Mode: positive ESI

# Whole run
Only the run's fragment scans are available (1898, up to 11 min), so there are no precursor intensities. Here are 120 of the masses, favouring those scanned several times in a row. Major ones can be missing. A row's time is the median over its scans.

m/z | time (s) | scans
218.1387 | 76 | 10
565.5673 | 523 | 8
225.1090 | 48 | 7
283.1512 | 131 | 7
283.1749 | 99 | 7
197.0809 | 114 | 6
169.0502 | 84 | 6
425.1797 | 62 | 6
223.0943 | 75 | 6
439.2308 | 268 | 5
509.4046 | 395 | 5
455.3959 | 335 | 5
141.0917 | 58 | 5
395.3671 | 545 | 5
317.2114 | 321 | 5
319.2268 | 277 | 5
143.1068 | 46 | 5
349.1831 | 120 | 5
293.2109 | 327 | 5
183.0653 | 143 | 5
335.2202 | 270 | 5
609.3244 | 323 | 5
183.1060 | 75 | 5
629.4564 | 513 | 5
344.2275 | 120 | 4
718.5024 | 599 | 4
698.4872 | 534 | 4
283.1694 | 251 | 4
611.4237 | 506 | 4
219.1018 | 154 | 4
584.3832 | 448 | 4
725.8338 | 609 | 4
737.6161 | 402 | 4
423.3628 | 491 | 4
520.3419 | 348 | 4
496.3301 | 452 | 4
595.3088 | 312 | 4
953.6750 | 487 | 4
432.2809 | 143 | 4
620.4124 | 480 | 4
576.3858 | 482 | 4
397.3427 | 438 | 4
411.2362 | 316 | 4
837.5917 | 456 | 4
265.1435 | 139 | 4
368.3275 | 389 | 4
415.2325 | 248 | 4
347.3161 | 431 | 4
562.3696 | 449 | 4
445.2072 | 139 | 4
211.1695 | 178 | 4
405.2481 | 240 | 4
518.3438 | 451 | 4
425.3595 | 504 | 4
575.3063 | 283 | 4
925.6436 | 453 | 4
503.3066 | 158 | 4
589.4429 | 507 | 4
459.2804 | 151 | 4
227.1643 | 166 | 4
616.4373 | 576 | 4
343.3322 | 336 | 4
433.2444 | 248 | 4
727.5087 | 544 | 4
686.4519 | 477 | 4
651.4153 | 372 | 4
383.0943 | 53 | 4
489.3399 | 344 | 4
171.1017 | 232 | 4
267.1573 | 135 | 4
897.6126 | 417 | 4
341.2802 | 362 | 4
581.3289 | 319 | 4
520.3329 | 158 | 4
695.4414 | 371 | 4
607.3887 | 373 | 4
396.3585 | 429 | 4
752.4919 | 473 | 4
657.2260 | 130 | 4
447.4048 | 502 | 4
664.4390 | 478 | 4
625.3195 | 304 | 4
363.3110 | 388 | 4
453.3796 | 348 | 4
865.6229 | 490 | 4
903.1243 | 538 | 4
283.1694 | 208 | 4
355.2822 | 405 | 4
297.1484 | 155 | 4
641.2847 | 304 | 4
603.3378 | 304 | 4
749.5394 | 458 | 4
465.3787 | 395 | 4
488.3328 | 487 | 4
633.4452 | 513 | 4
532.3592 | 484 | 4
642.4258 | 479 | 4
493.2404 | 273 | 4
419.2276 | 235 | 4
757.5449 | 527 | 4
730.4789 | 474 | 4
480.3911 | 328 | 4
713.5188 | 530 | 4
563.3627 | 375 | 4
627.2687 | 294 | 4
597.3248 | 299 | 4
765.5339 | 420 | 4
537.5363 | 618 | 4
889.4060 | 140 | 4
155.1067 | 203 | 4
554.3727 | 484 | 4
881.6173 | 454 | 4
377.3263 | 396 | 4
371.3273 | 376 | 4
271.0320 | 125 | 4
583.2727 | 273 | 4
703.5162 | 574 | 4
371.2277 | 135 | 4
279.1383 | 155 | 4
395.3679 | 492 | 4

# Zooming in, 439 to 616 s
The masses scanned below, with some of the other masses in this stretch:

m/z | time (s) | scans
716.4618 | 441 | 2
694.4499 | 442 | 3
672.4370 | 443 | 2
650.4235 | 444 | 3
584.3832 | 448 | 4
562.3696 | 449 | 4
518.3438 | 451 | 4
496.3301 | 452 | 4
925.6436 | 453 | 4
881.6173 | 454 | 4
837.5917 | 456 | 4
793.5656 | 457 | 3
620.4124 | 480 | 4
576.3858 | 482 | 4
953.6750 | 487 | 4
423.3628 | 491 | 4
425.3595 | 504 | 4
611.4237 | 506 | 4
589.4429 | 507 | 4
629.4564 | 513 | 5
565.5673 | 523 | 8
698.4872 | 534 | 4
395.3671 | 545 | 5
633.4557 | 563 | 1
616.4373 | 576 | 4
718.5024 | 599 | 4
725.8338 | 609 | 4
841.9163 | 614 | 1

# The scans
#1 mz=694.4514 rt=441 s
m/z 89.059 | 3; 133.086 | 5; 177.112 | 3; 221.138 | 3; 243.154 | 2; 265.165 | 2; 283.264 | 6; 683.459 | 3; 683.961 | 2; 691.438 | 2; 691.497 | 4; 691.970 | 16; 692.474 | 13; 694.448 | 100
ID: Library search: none. No formula scored well. Fragments with one fitting formula: 133.086 C6H13O3+, 89.059 C4H9O2+.

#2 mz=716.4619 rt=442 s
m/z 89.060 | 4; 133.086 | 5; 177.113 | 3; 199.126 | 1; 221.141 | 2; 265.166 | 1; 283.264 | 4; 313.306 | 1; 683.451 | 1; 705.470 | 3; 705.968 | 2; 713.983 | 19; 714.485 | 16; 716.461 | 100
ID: Best ion formula, uncertain: C34H70NO12S+. This scan alone may not settle the call.

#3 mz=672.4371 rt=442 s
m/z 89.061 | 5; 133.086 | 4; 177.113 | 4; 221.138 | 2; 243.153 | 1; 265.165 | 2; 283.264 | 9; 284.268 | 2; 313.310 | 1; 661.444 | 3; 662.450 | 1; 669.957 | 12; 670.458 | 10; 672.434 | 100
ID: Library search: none. No formula scored well. Fragments with one fitting formula: 133.086 C6H13O3+.

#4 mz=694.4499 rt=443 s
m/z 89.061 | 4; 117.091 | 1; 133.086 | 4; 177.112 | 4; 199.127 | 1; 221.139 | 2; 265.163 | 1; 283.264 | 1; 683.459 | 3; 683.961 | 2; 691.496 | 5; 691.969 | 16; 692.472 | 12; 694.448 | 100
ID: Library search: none. No formula scored well. Fragments with one fitting formula: 133.086 C6H13O3+, 117.091 C6H13O2+.

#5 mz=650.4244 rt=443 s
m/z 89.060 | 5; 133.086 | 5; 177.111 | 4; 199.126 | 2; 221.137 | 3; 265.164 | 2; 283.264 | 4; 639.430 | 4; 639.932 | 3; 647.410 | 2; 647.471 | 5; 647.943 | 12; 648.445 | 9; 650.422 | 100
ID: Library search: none. No formula scored well. Fragments with one fitting formula: 133.086 C6H13O3+, 89.060 C4H9O2+.

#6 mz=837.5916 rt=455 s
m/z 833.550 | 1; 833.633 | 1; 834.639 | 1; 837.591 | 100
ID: Best ion formula, uncertain: C42H86NaO14+. Another ion of the same compound would help confirm this.

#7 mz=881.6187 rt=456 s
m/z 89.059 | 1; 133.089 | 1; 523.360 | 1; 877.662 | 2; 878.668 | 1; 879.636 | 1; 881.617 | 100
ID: Best ion formula, uncertain: C44H90NaO15+. Another ion of the same compound would help confirm this.

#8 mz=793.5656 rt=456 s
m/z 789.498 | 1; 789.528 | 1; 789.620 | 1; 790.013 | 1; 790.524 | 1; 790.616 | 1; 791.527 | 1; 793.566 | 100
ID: Best ion formula, uncertain: C40H82NaO13+. Another ion of the same compound would help confirm this.

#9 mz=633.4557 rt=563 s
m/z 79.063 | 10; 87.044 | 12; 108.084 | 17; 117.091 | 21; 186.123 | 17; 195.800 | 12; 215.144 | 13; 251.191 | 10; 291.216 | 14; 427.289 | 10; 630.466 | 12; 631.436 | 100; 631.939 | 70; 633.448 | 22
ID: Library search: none. No formula scored well. Fragments with one fitting formula: 117.091 C6H13O2+, 87.044 C4H7O2+.

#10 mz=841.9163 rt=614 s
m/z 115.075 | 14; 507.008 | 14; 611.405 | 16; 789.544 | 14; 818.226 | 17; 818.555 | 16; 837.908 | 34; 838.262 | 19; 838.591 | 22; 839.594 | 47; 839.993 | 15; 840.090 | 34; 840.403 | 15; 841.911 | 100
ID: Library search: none. No formula scored well. Fragments with one fitting formula: 115.075 C6H11O2+.

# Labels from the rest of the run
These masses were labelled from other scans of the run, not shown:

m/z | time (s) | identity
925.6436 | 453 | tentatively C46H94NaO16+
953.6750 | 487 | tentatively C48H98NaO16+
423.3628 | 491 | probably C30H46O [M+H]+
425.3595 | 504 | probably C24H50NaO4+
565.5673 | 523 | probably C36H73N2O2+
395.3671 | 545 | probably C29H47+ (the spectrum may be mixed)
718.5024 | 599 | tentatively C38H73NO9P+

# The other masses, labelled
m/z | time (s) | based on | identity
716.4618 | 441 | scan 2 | tentatively C34H70NO12S+, in a PEG-type series, so probably a contaminant
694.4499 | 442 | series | likely an ethoxylated polymer, in a series 44.026 Da apart in neutral mass
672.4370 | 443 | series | likely an ethoxylated polymer, in a series 44.026 Da apart in neutral mass
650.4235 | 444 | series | likely an ethoxylated polymer, in a series 44.026 Da apart in neutral mass
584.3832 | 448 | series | likely an ethoxylated polymer, in a series 44.026 Da apart in neutral mass
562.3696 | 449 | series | likely an ethoxylated polymer, in a series 44.026 Da apart in neutral mass
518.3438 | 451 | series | likely an ethoxylated polymer, in a series 44.026 Da apart in neutral mass
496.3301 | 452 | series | likely an ethoxylated polymer, in a series 44.026 Da apart in neutral mass
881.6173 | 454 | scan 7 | tentatively C44H90NaO15+
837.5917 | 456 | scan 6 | tentatively C42H86NaO14+
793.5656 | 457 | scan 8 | tentatively C40H82NaO13+
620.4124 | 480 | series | likely an ethoxylated polymer, in a series 44.026 Da apart in neutral mass
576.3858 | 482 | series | likely an ethoxylated polymer, in a series 44.026 Da apart in neutral mass
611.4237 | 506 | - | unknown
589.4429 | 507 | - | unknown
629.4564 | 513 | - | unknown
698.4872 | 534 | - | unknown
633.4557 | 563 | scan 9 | unknown
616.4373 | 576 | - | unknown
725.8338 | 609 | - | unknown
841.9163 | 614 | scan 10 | unknown